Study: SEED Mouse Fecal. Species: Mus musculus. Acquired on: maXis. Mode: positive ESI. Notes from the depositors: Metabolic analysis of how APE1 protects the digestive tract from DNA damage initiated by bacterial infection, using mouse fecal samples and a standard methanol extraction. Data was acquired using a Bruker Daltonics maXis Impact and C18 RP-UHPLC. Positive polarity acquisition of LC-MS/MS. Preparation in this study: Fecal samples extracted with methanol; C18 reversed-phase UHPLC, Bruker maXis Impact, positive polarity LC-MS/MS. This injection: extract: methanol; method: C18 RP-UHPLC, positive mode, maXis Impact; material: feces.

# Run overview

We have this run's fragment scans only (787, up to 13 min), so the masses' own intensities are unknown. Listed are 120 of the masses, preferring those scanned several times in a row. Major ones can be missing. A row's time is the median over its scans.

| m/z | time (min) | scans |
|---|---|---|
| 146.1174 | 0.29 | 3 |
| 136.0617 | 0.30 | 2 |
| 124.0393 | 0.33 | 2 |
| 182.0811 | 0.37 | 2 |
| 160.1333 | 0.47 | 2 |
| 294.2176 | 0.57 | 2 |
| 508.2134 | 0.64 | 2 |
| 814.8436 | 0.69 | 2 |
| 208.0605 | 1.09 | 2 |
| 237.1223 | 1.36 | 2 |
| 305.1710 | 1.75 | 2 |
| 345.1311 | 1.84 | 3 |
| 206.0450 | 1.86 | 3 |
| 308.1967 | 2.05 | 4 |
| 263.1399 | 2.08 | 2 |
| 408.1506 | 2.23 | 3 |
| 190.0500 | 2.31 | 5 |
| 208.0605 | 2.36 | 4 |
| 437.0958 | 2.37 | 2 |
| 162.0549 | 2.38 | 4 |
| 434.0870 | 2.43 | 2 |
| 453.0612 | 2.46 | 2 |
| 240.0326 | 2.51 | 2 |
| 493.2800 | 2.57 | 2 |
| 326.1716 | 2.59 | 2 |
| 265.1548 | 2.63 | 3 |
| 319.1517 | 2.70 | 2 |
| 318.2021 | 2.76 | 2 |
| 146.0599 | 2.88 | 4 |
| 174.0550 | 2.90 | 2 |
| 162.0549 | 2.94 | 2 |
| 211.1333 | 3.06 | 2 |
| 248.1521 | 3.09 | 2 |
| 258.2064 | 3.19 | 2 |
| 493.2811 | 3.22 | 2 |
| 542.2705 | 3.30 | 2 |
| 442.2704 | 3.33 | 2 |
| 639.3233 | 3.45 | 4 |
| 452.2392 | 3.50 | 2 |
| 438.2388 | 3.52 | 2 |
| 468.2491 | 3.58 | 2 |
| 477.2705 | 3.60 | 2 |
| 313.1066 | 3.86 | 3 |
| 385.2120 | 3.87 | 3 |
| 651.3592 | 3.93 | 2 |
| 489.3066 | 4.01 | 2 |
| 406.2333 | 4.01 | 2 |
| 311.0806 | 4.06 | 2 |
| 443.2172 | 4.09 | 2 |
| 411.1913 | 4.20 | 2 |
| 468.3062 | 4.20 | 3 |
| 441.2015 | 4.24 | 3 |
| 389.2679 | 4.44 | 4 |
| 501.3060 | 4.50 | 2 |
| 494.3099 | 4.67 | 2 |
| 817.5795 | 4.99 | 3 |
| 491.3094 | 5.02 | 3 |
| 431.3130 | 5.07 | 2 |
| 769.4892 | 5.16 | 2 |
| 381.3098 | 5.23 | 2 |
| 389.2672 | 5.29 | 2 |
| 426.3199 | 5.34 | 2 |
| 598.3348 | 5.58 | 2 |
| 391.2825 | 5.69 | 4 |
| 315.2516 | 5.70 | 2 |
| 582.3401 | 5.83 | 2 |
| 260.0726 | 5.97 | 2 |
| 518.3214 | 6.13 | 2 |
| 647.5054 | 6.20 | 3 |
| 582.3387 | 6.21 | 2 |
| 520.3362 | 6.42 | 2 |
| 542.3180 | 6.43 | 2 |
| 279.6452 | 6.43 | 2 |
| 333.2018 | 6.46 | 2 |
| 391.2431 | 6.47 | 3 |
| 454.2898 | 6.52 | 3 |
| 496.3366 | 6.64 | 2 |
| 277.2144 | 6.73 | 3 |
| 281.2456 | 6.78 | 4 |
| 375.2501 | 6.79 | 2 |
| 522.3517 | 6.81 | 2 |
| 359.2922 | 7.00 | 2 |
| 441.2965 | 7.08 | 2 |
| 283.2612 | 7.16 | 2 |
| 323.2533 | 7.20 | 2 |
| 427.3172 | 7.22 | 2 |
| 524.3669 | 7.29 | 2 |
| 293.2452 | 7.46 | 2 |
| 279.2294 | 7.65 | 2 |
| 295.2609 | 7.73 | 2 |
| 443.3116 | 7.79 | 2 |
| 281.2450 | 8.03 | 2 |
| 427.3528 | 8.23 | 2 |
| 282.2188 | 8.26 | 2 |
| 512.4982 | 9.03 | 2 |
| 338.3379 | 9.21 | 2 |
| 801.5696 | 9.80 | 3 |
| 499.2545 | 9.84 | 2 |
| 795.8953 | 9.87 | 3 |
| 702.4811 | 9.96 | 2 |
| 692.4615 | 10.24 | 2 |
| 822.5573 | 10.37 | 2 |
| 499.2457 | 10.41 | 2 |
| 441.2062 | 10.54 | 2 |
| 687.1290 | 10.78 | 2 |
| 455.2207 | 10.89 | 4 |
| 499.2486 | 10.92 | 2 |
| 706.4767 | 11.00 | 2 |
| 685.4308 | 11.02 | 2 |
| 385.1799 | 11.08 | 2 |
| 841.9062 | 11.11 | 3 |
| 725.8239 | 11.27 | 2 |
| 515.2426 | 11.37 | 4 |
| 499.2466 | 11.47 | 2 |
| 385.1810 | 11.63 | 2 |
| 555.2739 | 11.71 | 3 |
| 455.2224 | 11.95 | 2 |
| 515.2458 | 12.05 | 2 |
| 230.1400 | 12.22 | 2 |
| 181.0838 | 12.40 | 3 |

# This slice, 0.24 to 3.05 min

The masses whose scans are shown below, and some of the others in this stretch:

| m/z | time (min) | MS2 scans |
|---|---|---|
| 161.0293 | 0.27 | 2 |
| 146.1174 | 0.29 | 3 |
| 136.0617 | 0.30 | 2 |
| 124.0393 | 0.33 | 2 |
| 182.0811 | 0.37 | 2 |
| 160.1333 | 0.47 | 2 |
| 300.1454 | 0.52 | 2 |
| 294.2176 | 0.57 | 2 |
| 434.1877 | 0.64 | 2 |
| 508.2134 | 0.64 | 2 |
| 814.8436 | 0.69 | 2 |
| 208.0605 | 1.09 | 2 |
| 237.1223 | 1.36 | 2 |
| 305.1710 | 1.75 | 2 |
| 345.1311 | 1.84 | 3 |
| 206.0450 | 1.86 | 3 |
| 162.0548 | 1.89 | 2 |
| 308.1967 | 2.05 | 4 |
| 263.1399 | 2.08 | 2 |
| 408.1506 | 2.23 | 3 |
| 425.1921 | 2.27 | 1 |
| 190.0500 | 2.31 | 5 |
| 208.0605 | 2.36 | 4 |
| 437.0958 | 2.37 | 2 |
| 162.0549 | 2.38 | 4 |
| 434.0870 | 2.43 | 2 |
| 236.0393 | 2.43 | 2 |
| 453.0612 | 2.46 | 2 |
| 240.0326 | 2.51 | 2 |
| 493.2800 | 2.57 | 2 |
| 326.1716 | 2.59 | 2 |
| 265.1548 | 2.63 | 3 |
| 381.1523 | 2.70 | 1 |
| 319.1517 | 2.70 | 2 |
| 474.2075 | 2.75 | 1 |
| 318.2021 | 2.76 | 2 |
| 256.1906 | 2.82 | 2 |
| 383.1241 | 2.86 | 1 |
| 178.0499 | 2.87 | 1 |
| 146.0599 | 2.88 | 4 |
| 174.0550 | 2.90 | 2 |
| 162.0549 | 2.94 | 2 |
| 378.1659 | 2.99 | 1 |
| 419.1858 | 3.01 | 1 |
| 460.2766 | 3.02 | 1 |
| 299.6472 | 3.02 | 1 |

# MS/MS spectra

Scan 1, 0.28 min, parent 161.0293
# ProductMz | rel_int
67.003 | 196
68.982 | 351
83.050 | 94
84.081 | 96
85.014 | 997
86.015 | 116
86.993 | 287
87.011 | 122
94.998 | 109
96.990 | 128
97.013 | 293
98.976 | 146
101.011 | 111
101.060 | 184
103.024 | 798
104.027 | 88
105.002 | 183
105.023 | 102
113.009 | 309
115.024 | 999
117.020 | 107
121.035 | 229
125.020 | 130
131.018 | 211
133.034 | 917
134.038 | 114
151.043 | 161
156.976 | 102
Losses from the precursor: CO to 133.034, CH2O to 131.018, CH2O2 to 115.024, CH2O2 + H2O to 97.013. No formula scored well. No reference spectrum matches.

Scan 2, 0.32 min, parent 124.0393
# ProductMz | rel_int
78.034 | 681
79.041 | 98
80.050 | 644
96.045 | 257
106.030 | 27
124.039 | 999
Likely nicotinic acid, O=C(O)c1cccnc1 (C6H5NO2, [M+H]+). (p = 0.89). Class: Pyridines and derivatives.
Chance of each structure for C6H5NO2 [M+H]+: nicotinic acid, O=C(O)c1cccnc1, p=0.89; none of these, p=0.11
Fragment ions: 78.034 C5H4N+ loss of CH2O2; 80.050 C5H6N+ loss of CO2; 96.045 C5H6NO+ loss of CO; 106.030 C6H4NO+ loss of H2O; 124.039 precursor

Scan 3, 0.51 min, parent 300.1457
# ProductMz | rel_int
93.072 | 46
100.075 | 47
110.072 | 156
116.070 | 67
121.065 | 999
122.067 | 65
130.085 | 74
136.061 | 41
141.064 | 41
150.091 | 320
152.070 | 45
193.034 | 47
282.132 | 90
Tentative composition C14H22NO6+. This scan alone may not settle the call. (p = 0.58).
Fragment ions: 100.075 C5H10NO+; 116.070 C5H10NO2+; 121.065 C8H9O+; 130.085 C6H12NO2+; 136.061 C4H10NO4+; 150.091 C9H12NO+; 152.070 C8H10NO2+; 282.132 C14H20NO5+ loss of H2O

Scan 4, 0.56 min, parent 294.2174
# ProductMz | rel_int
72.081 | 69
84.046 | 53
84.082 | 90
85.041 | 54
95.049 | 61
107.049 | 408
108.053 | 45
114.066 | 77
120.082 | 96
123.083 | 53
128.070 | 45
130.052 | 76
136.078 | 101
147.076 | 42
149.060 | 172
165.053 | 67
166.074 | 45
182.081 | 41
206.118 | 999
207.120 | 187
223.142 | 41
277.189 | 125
Tentative composition C16H28N3O2+. (p = 0.57).
Chance of each structure for C16H27N3O2 [M+H]+: NCCCCNCCCNC(=O)CCc1ccc(O)cc1 (in silico), p=0.14; none of these, p=0.86
Fragment ions: 72.081 C4H10N+; 84.046 C4H6NO+; 84.082 C5H10N+; 85.041 C3H5N2O+; 95.049 C6H7O+; 107.049 C7H7O+; 114.066 C4H8N3O+; 120.082 C8H10N+; 128.070 C6H10NO2+; 149.060 C9H9O2+; 206.118 C12H16NO2+ loss of C4H12N2; 223.142 C12H19N2O2+ loss of C4H9N; 277.189 C16H25N2O2+ loss of NH3

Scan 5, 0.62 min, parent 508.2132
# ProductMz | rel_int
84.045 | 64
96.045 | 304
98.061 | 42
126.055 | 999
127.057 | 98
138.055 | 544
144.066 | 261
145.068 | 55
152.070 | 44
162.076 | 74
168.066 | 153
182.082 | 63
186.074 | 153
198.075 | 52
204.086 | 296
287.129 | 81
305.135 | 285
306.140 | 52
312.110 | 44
C20H34N3O12+; most likely C20H33N3O12 as [M+H]+. No structure assigned. (p = 0.96).
Chance of each structure: (NAG)(MUR)-A, CC(=O)NC1C(OC2C(CO)OC(O)C(N)C2OC(C)C(=O)NC(C)C(=O)O)OC(CO)C(O)C1O as [M+H-H2O]+, p=0.09; CC(=O)NC1C(O)OC(CO)C(O)C1OC(C)C(=O)NC(C)C(=O)NC(CCCC(=O)O)C(=O)O as [M+H]+ (in silico), p=0.05; CC(=O)NC1C(OC2C3COC(O3)C(N)C2OC(C)C(=O)NC(C)C(=O)O)OC(CO)C(O)C1O as [M+H]+ (in silico), p=0.04; (G)(NAM)-A, CC(=O)NC1C(O)OC(CO)C(OC2OC(CO)C(O)C(O)C2N)C1OC(C)C(=O)NC(C)C(=O)O as [M+H-H2O]+, p=0.03; none of these, p=0.79
Fragment ions: 84.045 C4H6NO+; 96.045 C5H6NO+; 98.061 C5H8NO+; 126.055 C6H8NO2+; 138.055 C7H8NO2+; 144.066 C6H10NO3+; 152.070 C8H10NO2+; 162.076 C6H12NO4+; 168.066 C8H10NO3+; 182.082 C9H12NO3+; 186.074 C8H12NO4+; 198.075 C9H12NO4+; 204.086 C8H14NO5+; 287.129 C17H19O4+; 305.135 C12H21N2O7+

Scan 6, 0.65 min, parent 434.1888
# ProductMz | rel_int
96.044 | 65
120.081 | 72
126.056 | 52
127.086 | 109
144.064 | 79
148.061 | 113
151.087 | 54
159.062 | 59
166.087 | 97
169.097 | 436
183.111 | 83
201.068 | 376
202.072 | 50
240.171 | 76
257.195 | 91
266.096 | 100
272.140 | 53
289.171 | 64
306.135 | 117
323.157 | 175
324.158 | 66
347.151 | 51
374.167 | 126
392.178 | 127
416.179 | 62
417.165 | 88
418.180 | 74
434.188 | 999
C17H32N5O4S2+; most likely C17H31N5O4S2 as [M+H]+. No structure assigned. This scan alone may not settle the call. (p = 0.77).
Fragment ions: 96.044 C5H6NO+; 120.081 C8H10N+; 126.056 C6H8NO2+; 127.086 C6H11N2O+; 144.064 C6H10NO3+; 151.087 C8H11N2O+; 169.097 C8H13N2O2+; 240.171 C12H22N3O2+; 257.195 C12H25N4O2+; 289.171 C12H25N4O2S+; 306.135 C14H20N5OS+; 323.157 C12H27N4O2S2+; 347.151 C17H23N4O2S+; 374.167 C15H28N5O2S2+ loss of C2H4O2; 392.178 C15H30N5O3S2+ loss of C2H2O; 416.179 C17H30N5O3S2+ loss of H2O; 417.165 C17H29N4O4S2+ loss of NH3; 434.188 precursor

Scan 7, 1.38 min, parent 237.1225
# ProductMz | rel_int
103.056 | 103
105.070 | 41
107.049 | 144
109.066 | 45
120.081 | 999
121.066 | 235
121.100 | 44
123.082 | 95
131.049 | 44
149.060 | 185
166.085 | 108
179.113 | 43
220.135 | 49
C12H17N2O3+; most likely C12H16N2O3 as [M+H]+. No structure assigned. (p = 0.92). Class: Carboxylic acids and derivatives. This scan alone may not settle the call.
Chance of each structure for C12H16N2O3 [M+H]+: 2-(ethylcarbamoylamino)-3-phenylpropanoic acid, CCNC(=O)NC(Cc1ccccc1)C(=O)O, p=0.13; Ala-phe, CC(N)C(=O)NC(Cc1ccccc1)C(=O)O, p=0.10; beta-Ala-Phe, NCCC(=O)NC(Cc1ccccc1)C(=O)O, p=0.04; none of these, p=0.73
Fragment ions: 105.070 C8H9+; 107.049 C7H7O+; 120.081 C8H10N+; 121.100 C9H13+; 131.049 C9H7O+; 149.060 C9H9O2+ loss of C3H8N2O; 166.085 C9H12NO2+ loss of C3H5NO

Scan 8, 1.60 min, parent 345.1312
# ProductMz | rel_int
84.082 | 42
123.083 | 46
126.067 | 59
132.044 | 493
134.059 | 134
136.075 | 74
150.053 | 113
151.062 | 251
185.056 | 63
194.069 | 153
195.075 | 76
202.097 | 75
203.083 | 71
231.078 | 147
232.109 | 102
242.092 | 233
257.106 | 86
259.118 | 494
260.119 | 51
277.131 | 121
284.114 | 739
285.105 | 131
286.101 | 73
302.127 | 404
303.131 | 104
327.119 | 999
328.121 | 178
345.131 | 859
Losses from the precursor: H2O to 327.119, HNCO to 302.127. Candidate ion formulas, none certain: C18H18N4NaO2+ 0.12; C14H22ClN4O4+ 0.08. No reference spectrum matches.

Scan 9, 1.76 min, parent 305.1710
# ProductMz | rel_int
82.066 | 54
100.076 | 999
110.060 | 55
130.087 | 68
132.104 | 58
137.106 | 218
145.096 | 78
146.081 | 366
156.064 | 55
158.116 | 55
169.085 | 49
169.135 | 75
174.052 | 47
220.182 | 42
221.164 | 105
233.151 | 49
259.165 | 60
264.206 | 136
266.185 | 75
C13H25N2O6+; most likely C13H24N2O6 as [M+H]+. No structure assigned. (p = 0.87).
Fragment ions: 82.066 C5H8N+; 100.076 C5H10NO+; 110.060 C6H8NO+; 130.087 C6H12NO2+; 137.106 C8H13N2+; 145.096 C6H13N2O2+; 146.081 C6H12NO3+; 156.064 C7H10NO3+; 158.116 C8H16NO2+; 169.085 C9H13O3+; 174.052 C10H8NO2+; 233.151 C10H21N2O4+ loss of C3H4O2; 259.165 C12H23N2O4+ loss of CH2O2

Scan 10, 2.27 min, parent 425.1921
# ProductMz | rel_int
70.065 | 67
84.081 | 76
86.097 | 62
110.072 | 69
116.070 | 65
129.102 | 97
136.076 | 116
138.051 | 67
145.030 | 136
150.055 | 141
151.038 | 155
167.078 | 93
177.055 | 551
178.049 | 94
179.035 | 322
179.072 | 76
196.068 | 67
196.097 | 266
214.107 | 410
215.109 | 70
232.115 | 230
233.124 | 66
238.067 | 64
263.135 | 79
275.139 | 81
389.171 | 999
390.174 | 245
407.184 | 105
C20H29N2O8+; most likely C20H28N2O8 as [M+H]+. No structure assigned. (p = 0.83). Class: Carboxylic acids and derivatives. This scan alone may not settle the call.
Chance of each structure for C20H28N2O8 [M+H]+: O=C(O)C(Cc1ccccc1)NC(=O)C1CCCN1CC(=O)C(O)C(O)C(O)CO (in silico), p=0.14; O=C(O)C(Cc1ccccc1)NC(=O)C1CCCN1CC1(O)OC(CO)C(O)C1O (in silico), p=0.05; none of these, p=0.81
Fragment ions: 70.065 C4H8N+; 84.081 C5H10N+; 86.097 C5H12N+; 116.070 C5H10NO2+; 129.102 C6H13N2O+; 136.076 C8H10NO+; 150.055 C8H8NO2+; 151.038 C8H7O3+; 177.055 C10H9O3+; 178.049 C9H8NO3+; 196.097 C10H14NO3+; 214.107 C10H16NO4+; 232.115 C10H18NO5+; 275.139 C15H19N2O3+; 389.171 C20H25N2O6+ loss of 2 H2O; 407.184 C20H27N2O7+ loss of H2O

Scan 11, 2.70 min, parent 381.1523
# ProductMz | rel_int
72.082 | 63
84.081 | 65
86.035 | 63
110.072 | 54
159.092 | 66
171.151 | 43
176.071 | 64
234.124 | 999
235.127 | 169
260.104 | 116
Fragments with one fitting formula: 84.081 C5H10N+, 72.082 C4H10N+. No formula scored well. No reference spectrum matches.

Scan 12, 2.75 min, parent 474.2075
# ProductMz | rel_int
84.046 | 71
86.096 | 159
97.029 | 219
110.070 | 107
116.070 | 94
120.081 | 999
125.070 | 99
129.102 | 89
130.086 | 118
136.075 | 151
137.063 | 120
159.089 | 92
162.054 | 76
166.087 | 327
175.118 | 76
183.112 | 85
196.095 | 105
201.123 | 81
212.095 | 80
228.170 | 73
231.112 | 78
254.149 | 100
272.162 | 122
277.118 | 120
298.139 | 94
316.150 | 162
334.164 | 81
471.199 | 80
Fragments with one fitting formula: 116.070 C5H10NO2+, 86.096 C5H12N+, 84.046 C4H6NO+. No formula scored well. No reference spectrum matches.

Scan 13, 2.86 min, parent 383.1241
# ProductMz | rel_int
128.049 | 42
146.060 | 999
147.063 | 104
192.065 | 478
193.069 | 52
Tentative composition C14H27N2O6S2+. (p = 0.71). Class: Carboxylic acids and derivatives.
Fragment ions: 128.049 C9H6N+; 146.060 C9H8NO+; 192.065 C10H10NO3+

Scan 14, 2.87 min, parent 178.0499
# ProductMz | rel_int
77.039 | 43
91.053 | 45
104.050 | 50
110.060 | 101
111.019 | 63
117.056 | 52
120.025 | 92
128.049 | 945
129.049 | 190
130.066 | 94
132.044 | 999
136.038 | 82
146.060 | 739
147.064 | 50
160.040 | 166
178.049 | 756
C9H8NO3+; most likely C9H7NO3 as [M+H]+. No structure assigned.

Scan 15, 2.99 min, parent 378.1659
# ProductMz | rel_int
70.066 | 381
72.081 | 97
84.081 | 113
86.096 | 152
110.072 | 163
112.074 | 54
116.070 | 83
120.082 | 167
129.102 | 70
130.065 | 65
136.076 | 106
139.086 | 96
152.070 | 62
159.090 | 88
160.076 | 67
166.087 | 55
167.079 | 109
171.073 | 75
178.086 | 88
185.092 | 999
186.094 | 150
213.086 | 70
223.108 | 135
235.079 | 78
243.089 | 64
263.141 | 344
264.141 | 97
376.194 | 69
C18H24N3O6+; most likely C18H23N3O6 as [M+H]+. No structure assigned. This scan alone may not settle the call. (p = 0.85).
Chance of each structure for C18H23N3O6 [M+H]+: Asp-Pro-Phe, NC(CC(=O)O)C(=O)N1CCCC1C(=O)NC(Cc1ccccc1)C(=O)O, p=0.15; Asp-Phe-Pro, NC(CC(=O)O)C(=O)NC(Cc1ccccc1)C(=O)N1CCCC1C(=O)O, p=0.06; Pro-Asp-Phe, O=C(O)CC(NC(=O)C1CCCN1)C(=O)NC(Cc1ccccc1)C(=O)O, p=0.04; none of these, p=0.75
Fragment ions: 70.066 C4H8N+; 72.081 C4H10N+; 84.081 C5H10N+; 86.096 C5H12N+; 110.072 C5H8N3+; 116.070 C5H10NO2+; 120.082 C8H10N+; 129.102 C6H13N2O+; 130.065 C9H8N+; 136.076 C8H10NO+; 139.086 C7H11N2O+; 152.070 C8H10NO2+; 159.090 C10H11N2+; 160.076 C10H10NO+; 166.087 C9H12NO2+; 167.079 C8H11N2O2+; 178.086 C10H12NO2+; 185.092 C8H13N2O3+; 213.086 C9H13N2O4+; 243.089 C17H11N2+

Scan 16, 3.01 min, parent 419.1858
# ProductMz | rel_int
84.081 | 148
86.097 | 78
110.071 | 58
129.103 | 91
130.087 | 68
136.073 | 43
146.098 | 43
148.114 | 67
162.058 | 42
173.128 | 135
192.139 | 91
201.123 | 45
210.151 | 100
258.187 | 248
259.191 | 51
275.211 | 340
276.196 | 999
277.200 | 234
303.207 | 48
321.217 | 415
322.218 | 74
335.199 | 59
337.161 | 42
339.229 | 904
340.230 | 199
Losses from the precursor: SO3 to 339.229. Fragments with one fitting formula: 86.097 C5H12N+, 84.081 C5H10N+. No formula scored well. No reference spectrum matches.

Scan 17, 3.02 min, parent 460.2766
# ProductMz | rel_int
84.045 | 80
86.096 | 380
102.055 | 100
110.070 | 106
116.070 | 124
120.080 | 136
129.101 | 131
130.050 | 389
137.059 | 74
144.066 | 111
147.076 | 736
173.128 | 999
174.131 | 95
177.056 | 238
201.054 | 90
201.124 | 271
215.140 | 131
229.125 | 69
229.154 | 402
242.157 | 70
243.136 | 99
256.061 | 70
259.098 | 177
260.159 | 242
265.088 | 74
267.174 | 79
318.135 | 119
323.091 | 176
C20H38N5O7+; most likely C20H37N5O7 as [M+H]+. No structure assigned. (p = 0.86).
Fragment ions: 84.045 C4H6NO+; 86.096 C5H12N+; 102.055 C4H8NO2+; 110.070 C5H8N3+; 116.070 C5H10NO2+; 120.080 C8H10N+; 129.101 C6H13N2O+; 130.050 C5H8NO3+; 137.059 C8H9O2+; 144.066 C6H10NO3+; 147.076 C5H11N2O3+; 173.128 C8H17N2O2+; 201.054 C12H9O3+; 201.124 C9H17N2O3+; 229.154 C11H21N2O3+; 243.136 C16H19O2+; 260.159 C11H22N3O4+

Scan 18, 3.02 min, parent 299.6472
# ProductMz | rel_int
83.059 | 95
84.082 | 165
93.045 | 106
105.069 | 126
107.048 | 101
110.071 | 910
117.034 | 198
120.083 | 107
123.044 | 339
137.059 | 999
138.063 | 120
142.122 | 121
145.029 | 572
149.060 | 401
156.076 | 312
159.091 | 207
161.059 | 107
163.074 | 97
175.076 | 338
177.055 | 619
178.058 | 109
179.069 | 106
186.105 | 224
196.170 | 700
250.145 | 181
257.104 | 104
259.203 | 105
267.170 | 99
Fragments with one fitting formula: 84.082 C5H10N+. No formula scored well. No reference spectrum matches.

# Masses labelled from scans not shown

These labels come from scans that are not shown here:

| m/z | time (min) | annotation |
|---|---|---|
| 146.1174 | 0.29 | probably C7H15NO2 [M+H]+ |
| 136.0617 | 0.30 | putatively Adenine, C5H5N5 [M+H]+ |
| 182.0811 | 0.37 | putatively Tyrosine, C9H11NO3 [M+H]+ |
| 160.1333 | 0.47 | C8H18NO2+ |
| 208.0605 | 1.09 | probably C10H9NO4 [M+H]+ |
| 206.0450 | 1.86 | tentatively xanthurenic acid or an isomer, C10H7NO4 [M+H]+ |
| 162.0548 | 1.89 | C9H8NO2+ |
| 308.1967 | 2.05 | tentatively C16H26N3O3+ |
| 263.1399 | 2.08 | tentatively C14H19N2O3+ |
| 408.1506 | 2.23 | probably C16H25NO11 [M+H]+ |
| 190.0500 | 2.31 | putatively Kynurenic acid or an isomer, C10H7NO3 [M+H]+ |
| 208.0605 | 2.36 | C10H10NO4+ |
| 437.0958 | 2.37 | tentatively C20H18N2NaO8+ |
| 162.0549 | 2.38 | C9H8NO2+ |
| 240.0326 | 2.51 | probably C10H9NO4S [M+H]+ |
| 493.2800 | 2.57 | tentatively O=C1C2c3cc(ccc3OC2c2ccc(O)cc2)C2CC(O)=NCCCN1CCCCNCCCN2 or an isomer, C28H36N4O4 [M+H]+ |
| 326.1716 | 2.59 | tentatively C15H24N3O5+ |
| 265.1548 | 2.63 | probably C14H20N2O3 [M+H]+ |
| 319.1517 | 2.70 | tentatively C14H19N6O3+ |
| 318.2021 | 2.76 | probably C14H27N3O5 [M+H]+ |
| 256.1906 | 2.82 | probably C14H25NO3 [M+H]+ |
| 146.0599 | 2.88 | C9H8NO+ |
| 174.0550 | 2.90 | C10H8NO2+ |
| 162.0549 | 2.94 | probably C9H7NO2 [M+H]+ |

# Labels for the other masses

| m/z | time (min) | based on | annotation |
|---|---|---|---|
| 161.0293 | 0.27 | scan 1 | unassigned |
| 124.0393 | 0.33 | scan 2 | likely nicotinic acid, C6H5NO2 [M+H]+ |
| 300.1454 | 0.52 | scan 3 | tentatively C14H22NO6+ |
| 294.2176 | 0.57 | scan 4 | tentatively C16H28N3O2+ |
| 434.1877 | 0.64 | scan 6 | probably C17H31N5O4S2 [M+H]+ |
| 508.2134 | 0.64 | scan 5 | probably C20H33N3O12 [M+H]+ |
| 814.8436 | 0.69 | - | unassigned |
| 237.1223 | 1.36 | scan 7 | probably C12H16N2O3 [M+H]+ |
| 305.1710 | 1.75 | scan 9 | probably C13H24N2O6 [M+H]+ |
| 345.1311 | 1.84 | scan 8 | unassigned |
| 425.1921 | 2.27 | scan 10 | probably C20H28N2O8 [M+H]+ |
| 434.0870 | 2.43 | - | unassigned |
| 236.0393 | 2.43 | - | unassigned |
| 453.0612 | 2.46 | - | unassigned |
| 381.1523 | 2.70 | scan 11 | unassigned |
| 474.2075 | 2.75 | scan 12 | unassigned |
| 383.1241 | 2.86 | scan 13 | tentatively C14H27N2O6S2+ |
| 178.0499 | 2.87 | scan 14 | probably C9H7NO3 [M+H]+ |
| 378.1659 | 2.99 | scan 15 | probably C18H23N3O6 [M+H]+ |
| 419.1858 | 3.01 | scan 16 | unassigned |
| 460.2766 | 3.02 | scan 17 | probably C20H37N5O7 [M+H]+ |
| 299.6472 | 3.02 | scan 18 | unassigned |